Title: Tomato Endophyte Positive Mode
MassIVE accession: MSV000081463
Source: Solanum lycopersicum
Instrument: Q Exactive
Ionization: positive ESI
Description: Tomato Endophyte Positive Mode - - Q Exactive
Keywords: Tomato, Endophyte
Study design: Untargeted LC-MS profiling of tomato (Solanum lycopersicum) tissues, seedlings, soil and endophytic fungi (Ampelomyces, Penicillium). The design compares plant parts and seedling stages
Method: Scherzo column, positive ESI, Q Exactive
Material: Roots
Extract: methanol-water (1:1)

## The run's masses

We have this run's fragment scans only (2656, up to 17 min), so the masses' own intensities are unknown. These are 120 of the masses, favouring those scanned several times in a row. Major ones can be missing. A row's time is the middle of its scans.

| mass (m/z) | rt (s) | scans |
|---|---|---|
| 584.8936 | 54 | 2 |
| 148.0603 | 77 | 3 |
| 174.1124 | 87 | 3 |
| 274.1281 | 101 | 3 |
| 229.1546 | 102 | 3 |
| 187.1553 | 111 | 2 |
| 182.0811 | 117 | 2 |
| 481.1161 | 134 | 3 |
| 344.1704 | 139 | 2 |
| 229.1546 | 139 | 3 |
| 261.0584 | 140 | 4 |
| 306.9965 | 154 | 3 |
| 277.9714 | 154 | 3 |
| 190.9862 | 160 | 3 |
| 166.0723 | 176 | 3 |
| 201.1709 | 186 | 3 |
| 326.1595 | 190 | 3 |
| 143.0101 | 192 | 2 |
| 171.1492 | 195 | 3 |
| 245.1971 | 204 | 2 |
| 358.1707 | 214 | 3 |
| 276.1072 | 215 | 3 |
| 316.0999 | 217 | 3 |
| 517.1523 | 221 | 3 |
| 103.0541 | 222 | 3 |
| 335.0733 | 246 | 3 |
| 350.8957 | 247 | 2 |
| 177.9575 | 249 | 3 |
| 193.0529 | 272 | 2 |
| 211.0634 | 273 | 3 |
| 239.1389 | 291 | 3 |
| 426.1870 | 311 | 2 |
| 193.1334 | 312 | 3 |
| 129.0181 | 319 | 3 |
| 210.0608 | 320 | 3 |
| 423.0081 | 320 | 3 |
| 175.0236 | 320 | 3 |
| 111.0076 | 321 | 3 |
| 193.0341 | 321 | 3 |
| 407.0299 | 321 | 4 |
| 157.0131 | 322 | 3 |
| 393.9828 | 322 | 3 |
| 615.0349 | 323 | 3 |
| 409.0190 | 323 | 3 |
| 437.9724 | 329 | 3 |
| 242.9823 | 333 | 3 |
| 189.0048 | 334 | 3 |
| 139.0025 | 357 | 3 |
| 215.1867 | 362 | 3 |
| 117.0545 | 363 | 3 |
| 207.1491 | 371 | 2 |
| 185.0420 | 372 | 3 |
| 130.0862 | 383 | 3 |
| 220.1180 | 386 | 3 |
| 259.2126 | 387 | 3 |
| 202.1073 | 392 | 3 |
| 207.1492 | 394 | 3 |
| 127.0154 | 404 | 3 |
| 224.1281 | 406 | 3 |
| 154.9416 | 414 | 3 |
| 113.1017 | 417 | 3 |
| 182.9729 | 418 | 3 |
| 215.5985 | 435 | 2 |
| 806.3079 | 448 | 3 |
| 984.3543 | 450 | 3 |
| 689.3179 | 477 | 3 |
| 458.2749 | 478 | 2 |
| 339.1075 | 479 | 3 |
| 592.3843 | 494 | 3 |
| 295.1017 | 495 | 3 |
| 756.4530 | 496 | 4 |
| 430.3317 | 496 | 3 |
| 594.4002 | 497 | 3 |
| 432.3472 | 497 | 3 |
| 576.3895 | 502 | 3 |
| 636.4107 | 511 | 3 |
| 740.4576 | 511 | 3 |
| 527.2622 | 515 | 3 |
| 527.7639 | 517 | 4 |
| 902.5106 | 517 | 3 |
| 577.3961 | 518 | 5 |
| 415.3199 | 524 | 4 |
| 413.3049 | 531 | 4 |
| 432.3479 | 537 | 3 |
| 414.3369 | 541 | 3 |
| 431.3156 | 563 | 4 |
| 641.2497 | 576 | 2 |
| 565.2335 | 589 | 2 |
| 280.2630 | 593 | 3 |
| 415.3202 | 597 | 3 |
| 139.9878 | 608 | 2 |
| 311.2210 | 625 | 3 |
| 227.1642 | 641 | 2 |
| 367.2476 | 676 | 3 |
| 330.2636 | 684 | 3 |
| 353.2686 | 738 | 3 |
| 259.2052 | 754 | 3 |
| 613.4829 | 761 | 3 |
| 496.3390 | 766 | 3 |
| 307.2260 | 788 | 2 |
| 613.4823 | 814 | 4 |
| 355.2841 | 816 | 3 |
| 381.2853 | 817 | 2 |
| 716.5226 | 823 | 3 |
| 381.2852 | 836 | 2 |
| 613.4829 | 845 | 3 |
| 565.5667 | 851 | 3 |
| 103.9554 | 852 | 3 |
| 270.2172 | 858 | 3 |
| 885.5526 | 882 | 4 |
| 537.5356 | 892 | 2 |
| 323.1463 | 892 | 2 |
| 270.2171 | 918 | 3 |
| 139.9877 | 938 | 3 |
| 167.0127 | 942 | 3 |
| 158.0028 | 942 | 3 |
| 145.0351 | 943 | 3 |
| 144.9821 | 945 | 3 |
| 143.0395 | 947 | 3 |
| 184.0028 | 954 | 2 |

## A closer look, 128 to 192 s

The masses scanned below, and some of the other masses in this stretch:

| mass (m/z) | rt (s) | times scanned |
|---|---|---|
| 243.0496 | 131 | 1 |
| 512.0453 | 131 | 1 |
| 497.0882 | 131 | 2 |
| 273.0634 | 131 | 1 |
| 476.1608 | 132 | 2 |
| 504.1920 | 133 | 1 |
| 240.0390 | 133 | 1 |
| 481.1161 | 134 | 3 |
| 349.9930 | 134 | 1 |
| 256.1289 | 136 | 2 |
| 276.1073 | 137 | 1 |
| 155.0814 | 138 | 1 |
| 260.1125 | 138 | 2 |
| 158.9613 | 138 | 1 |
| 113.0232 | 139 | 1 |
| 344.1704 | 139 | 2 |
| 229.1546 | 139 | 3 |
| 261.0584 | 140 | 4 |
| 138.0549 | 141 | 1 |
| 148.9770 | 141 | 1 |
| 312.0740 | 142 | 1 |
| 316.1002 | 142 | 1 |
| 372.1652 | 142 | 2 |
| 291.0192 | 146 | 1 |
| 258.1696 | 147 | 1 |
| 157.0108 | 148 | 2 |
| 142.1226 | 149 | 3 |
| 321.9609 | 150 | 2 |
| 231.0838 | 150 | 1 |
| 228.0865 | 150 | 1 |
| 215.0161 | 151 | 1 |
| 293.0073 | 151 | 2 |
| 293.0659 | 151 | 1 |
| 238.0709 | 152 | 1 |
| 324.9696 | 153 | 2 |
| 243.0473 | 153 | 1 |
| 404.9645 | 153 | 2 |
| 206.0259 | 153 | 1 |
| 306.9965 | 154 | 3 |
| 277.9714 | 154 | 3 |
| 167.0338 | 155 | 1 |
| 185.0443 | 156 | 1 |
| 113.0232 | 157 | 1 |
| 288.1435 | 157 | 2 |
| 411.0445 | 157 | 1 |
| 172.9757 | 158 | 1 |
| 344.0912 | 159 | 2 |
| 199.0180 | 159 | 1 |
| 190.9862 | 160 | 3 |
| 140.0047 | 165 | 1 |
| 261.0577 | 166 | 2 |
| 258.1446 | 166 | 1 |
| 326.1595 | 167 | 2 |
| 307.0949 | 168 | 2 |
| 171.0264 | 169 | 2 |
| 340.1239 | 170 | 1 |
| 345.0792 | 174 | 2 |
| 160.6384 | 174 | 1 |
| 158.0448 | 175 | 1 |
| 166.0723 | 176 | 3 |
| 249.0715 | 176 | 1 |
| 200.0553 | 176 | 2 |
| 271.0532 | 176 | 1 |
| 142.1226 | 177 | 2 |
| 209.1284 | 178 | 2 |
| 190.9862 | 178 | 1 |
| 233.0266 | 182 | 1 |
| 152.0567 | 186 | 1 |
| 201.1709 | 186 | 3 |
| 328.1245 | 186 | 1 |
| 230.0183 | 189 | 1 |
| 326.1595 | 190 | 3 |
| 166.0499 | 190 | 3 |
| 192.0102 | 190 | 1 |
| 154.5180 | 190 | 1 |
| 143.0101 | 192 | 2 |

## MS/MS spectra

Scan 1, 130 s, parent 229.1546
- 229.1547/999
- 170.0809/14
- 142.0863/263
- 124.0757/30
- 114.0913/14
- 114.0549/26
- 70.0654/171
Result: [M]+ of C11H21N2O3; best candidate, uncertain: Tmap, CC(C(=O)N1CCCC1C(=O)[O-])[N+](C)(C)C. Confidence 0.69. Class: Carboxylic acids and derivatives.
Candidates for C11H20N2O3 [M]+, with the chance of each:
  Tmap, CC(C(=O)N1CCCC1C(=O)[O-])[N+](C)(C)C: 0.69
  something else: 0.31
Fragment ions:
  70.0654 = C4H8N+
  114.0549 = C5H8NO2+
  114.0913 = C6H12NO+
  124.0757 = C7H10NO+
  142.0863 = C7H12NO2+
  170.0809 = C8H12NO3+
  229.1547 = C11H21N2O3+ precursor

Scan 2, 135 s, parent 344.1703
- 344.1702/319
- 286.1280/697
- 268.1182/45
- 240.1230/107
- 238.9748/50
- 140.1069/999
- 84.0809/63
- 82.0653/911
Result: Best ion formula, uncertain: C16H26NO7+. Confidence 0.51.
Fragment ions:
  82.0653 = C5H8N+
  84.0809 = C5H10N+
  140.1069 = C8H14NO+
  240.1230 = C12H18NO4+
  268.1182 = C13H18NO5+
  286.1280 = C13H20NO6+
  344.1702 = C16H26NO7+ precursor

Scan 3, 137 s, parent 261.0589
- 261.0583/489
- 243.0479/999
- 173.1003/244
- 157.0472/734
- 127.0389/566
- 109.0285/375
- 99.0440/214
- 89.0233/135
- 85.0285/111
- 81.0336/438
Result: Best ion formula, uncertain: C8H14NaO8+. This scan alone may not settle the call. Confidence 0.72.
Candidates for C8H14O8 [M+Na]+, with the chance of each:
  3-Deoxy-manno-oct-2-ulosonic acid, O=C(O)C1(O)CC(O)C(O)C(C(O)CO)O1: 0.22
  O=C(O)C1(O)CC(O)C(C(O)C(O)CO)O1: 0.04
  CC(O)C(O)C(O)C(O)C(O)C(=O)C(=O)O (in silico): 0.03
  something else: 0.71
Fragment ions:
  81.0336 = C5H5O+
  85.0285 = C4H5O2+
  89.0233 = C3H5O3+
  99.0440 = C5H7O2+
  109.0285 = C6H5O2+
  127.0389 = C6H7O3+
  157.0472 = C5H10NaO4+
  243.0479 = C8H12NaO7+
  261.0583 = C8H14NaO8+ precursor

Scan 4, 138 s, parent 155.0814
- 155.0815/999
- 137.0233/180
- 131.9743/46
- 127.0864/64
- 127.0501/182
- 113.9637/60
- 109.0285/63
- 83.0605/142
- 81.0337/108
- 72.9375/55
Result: Composition C7H11N2O2+; not identified further. Confidence 1.00.
Fragment ions:
  81.0337 = C5H5O+
  83.0605 = C4H7N2+
  109.0285 = C6H5O2+
  127.0501 = C5H7N2O2+
  127.0864 = C6H11N2O+
  155.0815 = C7H11N2O2+ precursor

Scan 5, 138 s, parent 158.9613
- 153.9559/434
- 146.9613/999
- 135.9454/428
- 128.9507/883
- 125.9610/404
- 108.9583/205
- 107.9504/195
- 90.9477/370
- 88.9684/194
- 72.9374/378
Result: Likely salt cluster ion. Confidence 0.80.

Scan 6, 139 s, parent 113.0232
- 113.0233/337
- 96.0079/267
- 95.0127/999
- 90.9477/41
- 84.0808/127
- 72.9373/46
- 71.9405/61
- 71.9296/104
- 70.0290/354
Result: Losses from the precursor: H2O to 95.0127. Low-mass fragments fit 95.0127 C5H3O2+. No formula scored well. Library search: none.

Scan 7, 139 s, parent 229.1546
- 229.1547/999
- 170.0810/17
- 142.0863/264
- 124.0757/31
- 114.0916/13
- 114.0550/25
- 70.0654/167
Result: [M]+ of C11H21N2O3; best candidate, uncertain: Tmap, CC(C(=O)N1CCCC1C(=O)[O-])[N+](C)(C)C. Confidence 0.69. Class: Carboxylic acids and derivatives.
Candidates for C11H20N2O3 [M]+, with the chance of each:
  Tmap, CC(C(=O)N1CCCC1C(=O)[O-])[N+](C)(C)C: 0.69
  something else: 0.31
Fragment ions:
  70.0654 = C4H8N+
  114.0550 = C5H8NO2+
  114.0916 = C6H12NO+
  124.0757 = C7H10NO+
  142.0863 = C7H12NO2+
  170.0810 = C8H12NO3+
  229.1547 = C11H21N2O3+ precursor

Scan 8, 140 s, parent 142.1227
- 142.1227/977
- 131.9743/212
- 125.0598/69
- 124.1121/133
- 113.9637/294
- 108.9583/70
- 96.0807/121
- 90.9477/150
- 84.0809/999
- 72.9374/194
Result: Ion C8H16NO+, likely [M+H]+ of C8H15NO; structure open. Confidence 0.72.
Candidates for C8H15NO [M+H]+, with the chance of each:
  Hygrine, CC(=O)CC1CCCN1C: 0.25
  Pelletierine, CC(=O)CC1CCCCN1: 0.10
  something else: 0.65
Fragment ions:
  84.0809 = C5H10N+
  96.0807 = C6H10N+
  124.1121 = C8H14N+
  142.1227 = C8H16NO+ precursor

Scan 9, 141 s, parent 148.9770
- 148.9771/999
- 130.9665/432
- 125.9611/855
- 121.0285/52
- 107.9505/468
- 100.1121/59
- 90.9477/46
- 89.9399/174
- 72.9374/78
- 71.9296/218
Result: Probably not a sample metabolite as such: iron adduct ion, FeC2H7NO3+. Confidence 0.97.

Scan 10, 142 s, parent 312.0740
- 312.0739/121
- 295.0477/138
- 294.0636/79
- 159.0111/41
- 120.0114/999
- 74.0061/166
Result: Formula only (level 4): C10H17NO8S, [M+H]+.
Fragment ions:
  74.0061 = C2H4NS+
  120.0114 = C3H6NO2S+
  159.0111 = C6H7O3S+
  294.0636 = C10H16NO7S+
  295.0477 = C10H15O8S+
  312.0739 = C10H18NO8S+ precursor

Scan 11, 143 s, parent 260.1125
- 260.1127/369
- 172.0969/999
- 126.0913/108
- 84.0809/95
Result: Composition C11H18NO6+; not identified further. Confidence 0.97.
Fragment ions:
  84.0809 = C5H10N+
  126.0913 = C7H12NO+
  172.0969 = C8H14NO3+
  260.1127 = C11H18NO6+ precursor

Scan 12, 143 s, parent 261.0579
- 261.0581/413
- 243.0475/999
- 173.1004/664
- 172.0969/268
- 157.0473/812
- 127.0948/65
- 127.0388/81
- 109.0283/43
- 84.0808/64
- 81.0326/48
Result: Ion C8H14NaO8+, likely [M+Na]+ of C8H14O8; structure open. This scan alone may not settle the call. Confidence 0.74.
Candidates for C8H14O8 [M+Na]+, with the chance of each:
  3-Deoxy-manno-oct-2-ulosonic acid, O=C(O)C1(O)CC(O)C(O)C(C(O)CO)O1: 0.25
  O=C(O)C1(O)CC(O)C(C(O)C(O)CO)O1: 0.05
  CC(O)C(O)C(O)C(O)C(O)C(=O)C(=O)O (in silico): 0.03
  something else: 0.67
Fragment ions:
  81.0326 = C5H5O+
  109.0283 = C6H5O2+
  127.0388 = C6H7O3+
  157.0473 = C5H10NaO4+
  243.0475 = C8H12NaO7+
  261.0581 = C8H14NaO8+ precursor

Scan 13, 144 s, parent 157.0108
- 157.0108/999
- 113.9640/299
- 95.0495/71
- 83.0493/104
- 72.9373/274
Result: Likely inorganic or metal-containing ion. Confidence 0.80.

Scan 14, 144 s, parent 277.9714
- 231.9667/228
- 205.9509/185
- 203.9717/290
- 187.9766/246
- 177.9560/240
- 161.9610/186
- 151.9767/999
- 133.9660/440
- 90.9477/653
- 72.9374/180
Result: Likely inorganic or metal-containing ion. Confidence 0.80.

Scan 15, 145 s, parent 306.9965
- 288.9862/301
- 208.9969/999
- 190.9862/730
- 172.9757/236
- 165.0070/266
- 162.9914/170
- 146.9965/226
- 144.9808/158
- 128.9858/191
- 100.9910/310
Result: Probably not a sample metabolite as such: calcium adduct ion, CaC8H11O10+. Confidence 0.92.

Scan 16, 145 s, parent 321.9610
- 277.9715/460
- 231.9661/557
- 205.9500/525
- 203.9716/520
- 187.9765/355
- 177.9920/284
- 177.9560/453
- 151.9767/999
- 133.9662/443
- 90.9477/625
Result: Likely inorganic or metal-containing ion. Confidence 0.80.

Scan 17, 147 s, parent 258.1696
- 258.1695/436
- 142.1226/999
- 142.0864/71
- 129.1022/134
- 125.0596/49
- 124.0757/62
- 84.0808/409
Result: Tentative formulas, best first: C13H24NO4+ 0.85. If C13H24NO4+: peaks explained: 142.1226 C8H16NO+, 142.0864 C7H12NO2+, 125.0596 C7H9O2+, 124.0757 C7H10NO+, 84.0808 C5H10N+. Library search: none.

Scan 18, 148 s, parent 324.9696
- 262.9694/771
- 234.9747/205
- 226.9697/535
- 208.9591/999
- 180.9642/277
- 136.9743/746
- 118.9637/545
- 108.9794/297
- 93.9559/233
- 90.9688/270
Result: Likely inorganic or metal-containing ion. Confidence 0.80.

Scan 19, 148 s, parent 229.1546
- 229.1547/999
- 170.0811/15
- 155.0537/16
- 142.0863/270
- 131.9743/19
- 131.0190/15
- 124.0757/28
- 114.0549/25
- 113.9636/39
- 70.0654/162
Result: [M]+ of C11H21N2O3; best candidate, uncertain: Tmap, CC(C(=O)N1CCCC1C(=O)[O-])[N+](C)(C)C. Confidence 0.68. Class: Carboxylic acids and derivatives.
Candidates for C11H20N2O3 [M]+, with the chance of each:
  Tmap, CC(C(=O)N1CCCC1C(=O)[O-])[N+](C)(C)C: 0.68
  something else: 0.32
Fragment ions:
  70.0654 = C4H8N+
  114.0549 = C5H8NO2+
  124.0757 = C7H10NO+
  142.0863 = C7H12NO2+
  170.0811 = C8H12NO3+
  229.1547 = C11H21N2O3+ precursor

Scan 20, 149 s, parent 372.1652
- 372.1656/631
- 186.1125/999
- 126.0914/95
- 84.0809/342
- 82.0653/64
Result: Level 4: C17H26NO8+.
Fragment ions:
  186.1125 = C9H16NO3+
  372.1656 = C17H26NO8+ precursor

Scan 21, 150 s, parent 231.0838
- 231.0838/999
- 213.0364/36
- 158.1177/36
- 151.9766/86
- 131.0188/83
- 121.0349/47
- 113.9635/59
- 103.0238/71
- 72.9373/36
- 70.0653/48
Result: Low-mass fragments fit 70.0653 C4H8N+. No formula scored well. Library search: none.

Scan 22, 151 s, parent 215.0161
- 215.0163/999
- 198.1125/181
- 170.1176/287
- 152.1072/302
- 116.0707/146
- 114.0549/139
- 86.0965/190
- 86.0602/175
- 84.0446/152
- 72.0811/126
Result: Likely inorganic or metal-containing ion. This scan alone may not settle the call. Confidence 0.78.

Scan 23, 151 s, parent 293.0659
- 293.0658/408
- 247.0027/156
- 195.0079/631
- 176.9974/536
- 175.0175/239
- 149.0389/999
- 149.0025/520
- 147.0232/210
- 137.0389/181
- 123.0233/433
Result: Tentative formulas, best first: C6H19N2O7P2+ 0.12. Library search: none.

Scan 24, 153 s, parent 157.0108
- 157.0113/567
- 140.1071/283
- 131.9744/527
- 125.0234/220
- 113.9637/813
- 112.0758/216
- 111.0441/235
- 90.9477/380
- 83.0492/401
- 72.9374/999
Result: Likely inorganic or metal-containing ion. Confidence 0.80.

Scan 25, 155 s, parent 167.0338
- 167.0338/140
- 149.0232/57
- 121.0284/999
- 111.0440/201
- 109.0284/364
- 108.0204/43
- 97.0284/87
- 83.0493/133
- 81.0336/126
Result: Composition C8H7O4+; not identified further. Confidence 0.99.
Fragment ions:
  81.0336 = C5H5O+
  83.0493 = C5H7O+
  97.0284 = C5H5O2+
  109.0284 = C6H5O2+
  111.0440 = C6H7O2+
  121.0284 = C7H5O2+
  149.0232 = C8H5O3+
  167.0338 = C8H7O4+ precursor

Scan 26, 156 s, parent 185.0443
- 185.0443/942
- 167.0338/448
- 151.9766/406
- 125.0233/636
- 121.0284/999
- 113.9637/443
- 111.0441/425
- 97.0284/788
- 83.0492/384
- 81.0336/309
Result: Composition C8H9O5+; not identified further. Confidence 0.99.
Fragment ions:
  81.0336 = C5H5O+
  83.0492 = C5H7O+
  97.0284 = C5H5O2+
  111.0441 = C6H7O2+
  121.0284 = C7H5O2+
  125.0233 = C6H5O3+
  167.0338 = C8H7O4+
  185.0443 = C8H9O5+ precursor

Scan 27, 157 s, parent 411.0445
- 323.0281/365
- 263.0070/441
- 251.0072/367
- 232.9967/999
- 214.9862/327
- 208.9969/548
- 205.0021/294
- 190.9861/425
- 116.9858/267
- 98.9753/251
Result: Ion C10H21O13P2+; neutral C10H20O13P2, RDBE 2; structure open.
Fragment ions:
  116.9858 = H7O3P2+
  190.9861 = C2H9O6P2+
  205.0021 = C3H11O6P2+
  208.9969 = C2H11O7P2+
  214.9862 = C4H9O6P2+
  232.9967 = C4H11O7P2+
  251.0072 = C4H13O8P2+
  263.0070 = C5H13O8P2+
  323.0281 = C7H17O10P2+

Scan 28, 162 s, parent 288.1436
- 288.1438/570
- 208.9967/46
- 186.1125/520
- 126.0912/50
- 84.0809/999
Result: Best ion formula, uncertain: C13H22NO6+. Confidence 0.67.
Fragment ions:
  84.0809 = C5H10N+
  126.0912 = C7H12NO+
  186.1125 = C9H16NO3+
  288.1438 = C13H22NO6+ precursor

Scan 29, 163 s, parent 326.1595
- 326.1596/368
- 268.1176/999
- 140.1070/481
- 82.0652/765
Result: Best ion formula, uncertain: C16H24NO6+. Confidence 0.79.
Fragment ions:
  82.0652 = C5H8N+
  140.1070 = C8H14NO+
  268.1176 = C13H18NO5+
  326.1596 = C16H24NO6+ precursor

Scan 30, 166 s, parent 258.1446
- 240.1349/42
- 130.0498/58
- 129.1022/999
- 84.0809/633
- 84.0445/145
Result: Composition C11H20N3O4+; not identified further. Confidence 1.00. Class: Carboxylic acids and derivatives.
Fragment ions:
  84.0445 = C4H6NO+
  84.0809 = C5H10N+
  129.1022 = C6H13N2O+
  130.0498 = C5H8NO3+
  240.1349 = C11H18N3O3+

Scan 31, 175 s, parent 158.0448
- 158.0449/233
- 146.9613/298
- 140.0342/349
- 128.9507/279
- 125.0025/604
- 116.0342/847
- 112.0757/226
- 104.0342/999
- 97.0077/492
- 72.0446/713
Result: Composition C6H8NO4+; not identified further. Confidence 0.96.
Fragment ions:
  72.0446 = C3H6NO+
  104.0342 = C3H6NO3+
  116.0342 = C4H6NO3+
  140.0342 = C6H6NO3+
  158.0449 = C6H8NO4+ precursor

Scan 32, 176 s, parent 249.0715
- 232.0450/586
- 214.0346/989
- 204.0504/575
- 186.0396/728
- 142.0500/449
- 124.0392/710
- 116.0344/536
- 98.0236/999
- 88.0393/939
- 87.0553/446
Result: Ion C8H13N2O7+, likely [M+H]+ of C8H12N2O7; structure open. Confidence 1.00. Class: Carboxylic acids and derivatives.
Candidates for C8H12N2O7 [M+H]+, with the chance of each:
  NC(=O)CC(NC(=O)C(O)CC(=O)O)C(=O)O (in silico): 0.20
  Aspartyl-Aspartate, NC(CC(=O)O)C(=O)NC(CC(=O)O)C(=O)O: 0.06
  something else: 0.74
Fragment ions:
  87.0553 = C3H7N2O+
  88.0393 = C3H6NO2+
  98.0236 = C4H4NO2+
  116.0344 = C4H6NO3+
  124.0392 = C6H6NO2+
  142.0500 = C6H8NO3+
  186.0396 = C7H8NO5+
  204.0504 = C7H10NO6+
  214.0346 = C8H8NO6+
  232.0450 = C8H10NO7+

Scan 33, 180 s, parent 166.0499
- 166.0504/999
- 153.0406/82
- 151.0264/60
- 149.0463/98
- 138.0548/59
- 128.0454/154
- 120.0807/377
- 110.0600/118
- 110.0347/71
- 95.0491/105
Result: Best ion formula, uncertain: C8H8NO3+.

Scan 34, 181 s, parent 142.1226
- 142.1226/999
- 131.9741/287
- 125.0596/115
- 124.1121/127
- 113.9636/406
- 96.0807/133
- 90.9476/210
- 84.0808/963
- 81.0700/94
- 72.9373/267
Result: Ion C8H16NO+, likely [M+H]+ of C8H15NO; structure open.

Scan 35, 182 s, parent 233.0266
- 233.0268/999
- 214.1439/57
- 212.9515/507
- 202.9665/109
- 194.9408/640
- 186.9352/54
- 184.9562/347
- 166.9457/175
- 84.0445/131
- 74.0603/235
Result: Likely inorganic or metal-containing ion. Confidence 0.80.

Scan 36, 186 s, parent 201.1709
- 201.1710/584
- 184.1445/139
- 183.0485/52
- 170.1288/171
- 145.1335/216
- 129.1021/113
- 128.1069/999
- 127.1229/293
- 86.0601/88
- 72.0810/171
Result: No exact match. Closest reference: C3:0 Agmatine, CCC(=O)NCCCCN=C(N)N ([M+H]+ 187.1553), shifted by +14.0157 (+CH2). 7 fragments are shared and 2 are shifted. Likely C9H20N4O, observed as [M+H]+. Probably one more CH2 (methylated form or homolog); the site is not known. The link is tentative.
Fragment ions:
  72.0810 = C4H10N+
  86.0601 = C4H8NO+
  127.1229 = C7H15N2+
  128.1069 = C7H14NO+
  129.1021 = C6H13N2O+
  145.1335 = C7H17N2O+
  170.1288 = C8H16N3O+
  184.1445 = C9H18N3O+
  201.1710 = C9H21N4O+ precursor

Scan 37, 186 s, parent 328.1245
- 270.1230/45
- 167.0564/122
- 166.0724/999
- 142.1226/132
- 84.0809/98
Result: Best ion formula, uncertain: C12H18N5O6+. Confidence 0.86.
Fragment ions:
  84.0809 = C5H10N+
  142.1226 = C8H16NO+
  166.0724 = C6H8N5O+
  167.0564 = C6H7N4O2+

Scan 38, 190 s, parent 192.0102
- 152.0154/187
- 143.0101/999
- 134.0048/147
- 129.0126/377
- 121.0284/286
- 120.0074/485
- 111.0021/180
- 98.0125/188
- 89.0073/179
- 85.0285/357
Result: No formula scored well. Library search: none.

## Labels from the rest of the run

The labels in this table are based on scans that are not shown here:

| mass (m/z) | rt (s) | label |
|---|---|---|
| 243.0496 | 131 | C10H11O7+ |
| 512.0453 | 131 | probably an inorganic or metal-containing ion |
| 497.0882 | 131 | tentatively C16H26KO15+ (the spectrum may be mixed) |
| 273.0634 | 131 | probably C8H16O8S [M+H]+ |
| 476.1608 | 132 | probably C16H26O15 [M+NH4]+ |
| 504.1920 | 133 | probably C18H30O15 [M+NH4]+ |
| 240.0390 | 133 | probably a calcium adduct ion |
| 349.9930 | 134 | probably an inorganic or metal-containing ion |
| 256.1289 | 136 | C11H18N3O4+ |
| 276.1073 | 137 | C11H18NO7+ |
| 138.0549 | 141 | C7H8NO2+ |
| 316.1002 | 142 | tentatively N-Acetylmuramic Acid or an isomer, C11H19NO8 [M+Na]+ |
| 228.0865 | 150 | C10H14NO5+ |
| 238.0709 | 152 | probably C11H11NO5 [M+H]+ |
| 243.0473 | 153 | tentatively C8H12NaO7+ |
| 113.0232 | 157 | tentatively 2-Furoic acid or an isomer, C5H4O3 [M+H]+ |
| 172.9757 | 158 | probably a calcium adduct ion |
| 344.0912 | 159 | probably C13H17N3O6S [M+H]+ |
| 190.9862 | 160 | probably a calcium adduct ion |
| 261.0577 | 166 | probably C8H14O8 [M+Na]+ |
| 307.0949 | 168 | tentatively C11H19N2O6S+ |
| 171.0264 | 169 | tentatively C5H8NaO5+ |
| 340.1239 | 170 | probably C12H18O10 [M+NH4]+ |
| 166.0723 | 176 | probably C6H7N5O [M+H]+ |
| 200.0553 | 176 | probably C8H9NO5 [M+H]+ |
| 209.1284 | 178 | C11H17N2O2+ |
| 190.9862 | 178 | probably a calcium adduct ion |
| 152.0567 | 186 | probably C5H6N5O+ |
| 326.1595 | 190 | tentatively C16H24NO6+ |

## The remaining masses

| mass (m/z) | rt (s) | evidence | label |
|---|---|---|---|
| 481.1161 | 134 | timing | probably [M+Na]+ of the molecule that gives 476.1608 (C16H26O15) |
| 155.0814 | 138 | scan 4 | C7H11N2O2+ |
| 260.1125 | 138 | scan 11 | C11H18NO6+ |
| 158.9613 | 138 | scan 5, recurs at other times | probably a salt cluster ion (perhaps background, or a peak's tail) |
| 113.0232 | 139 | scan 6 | no label |
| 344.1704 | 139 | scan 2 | tentatively C16H26NO7+ |
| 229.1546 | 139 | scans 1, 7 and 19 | tentatively Tmap, C11H21N2O3 [M]+ |
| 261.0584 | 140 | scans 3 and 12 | probably C8H14O8 [M+Na]+ |
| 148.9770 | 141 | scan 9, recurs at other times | probably an iron adduct ion (perhaps background, or a peak's tail) |
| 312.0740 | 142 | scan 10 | probably C10H17NO8S [M+H]+ |
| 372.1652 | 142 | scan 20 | C17H26NO8+ |
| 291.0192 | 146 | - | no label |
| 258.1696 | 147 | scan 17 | no label |
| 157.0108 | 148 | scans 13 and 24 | probably an inorganic or metal-containing ion |
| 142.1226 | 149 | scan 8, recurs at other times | probably C8H15NO [M+H]+ (perhaps background, or a peak's tail) |
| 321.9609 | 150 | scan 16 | probably an inorganic or metal-containing ion |
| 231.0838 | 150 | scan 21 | no label |
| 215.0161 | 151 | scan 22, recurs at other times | probably an inorganic or metal-containing ion (perhaps background, or a peak's tail) |
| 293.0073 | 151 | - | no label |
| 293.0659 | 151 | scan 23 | no label |
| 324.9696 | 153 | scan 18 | probably an inorganic or metal-containing ion |
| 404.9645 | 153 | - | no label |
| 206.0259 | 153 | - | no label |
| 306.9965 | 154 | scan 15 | probably a calcium adduct ion |
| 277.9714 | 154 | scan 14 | probably an inorganic or metal-containing ion |
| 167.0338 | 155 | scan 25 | C8H7O4+ |
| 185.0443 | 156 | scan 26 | C8H9O5+ |
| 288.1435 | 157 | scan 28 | tentatively C13H22NO6+ |
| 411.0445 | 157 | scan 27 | C10H21O13P2+ |
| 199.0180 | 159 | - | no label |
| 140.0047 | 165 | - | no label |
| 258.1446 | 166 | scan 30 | C11H20N3O4+ |
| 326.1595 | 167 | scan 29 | tentatively C16H24NO6+ |
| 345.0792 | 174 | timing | probably [M+Na]+ of the molecule that gives 340.1239 (C12H18O10) |
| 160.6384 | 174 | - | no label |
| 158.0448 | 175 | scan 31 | C6H8NO4+ |
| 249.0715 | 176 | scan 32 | probably C8H12N2O7 [M+H]+ |
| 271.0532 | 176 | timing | probably [M+Na]+ of the molecule that gives 249.0715 (C8H12N2O7) |
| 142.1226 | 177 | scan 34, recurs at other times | probably C8H15NO [M+H]+ (perhaps background, or a peak's tail) |
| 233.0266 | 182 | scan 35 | probably an inorganic or metal-containing ion |
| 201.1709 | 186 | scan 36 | probably C9H20N4O [M+H]+ |
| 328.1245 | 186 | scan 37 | tentatively C12H18N5O6+ |
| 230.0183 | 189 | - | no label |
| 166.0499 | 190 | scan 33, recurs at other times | tentatively C8H8NO3+ (perhaps background, or a peak's tail) |
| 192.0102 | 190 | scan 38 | no label |
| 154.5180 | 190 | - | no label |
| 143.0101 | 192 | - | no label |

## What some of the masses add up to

- At 132 s, 2 masses probably come from one molecule, C16H26O15: 476.1608 [M+NH4]+ and 481.1161 [M+Na]+.
- At 170 s, 2 masses probably come from one molecule, C12H18O10: 340.1239 [M+NH4]+ and 345.0792 [M+Na]+.
- At 176 s, 2 masses probably come from one molecule, C8H12N2O7: 249.0715 [M+H]+ and 271.0532 [M+Na]+.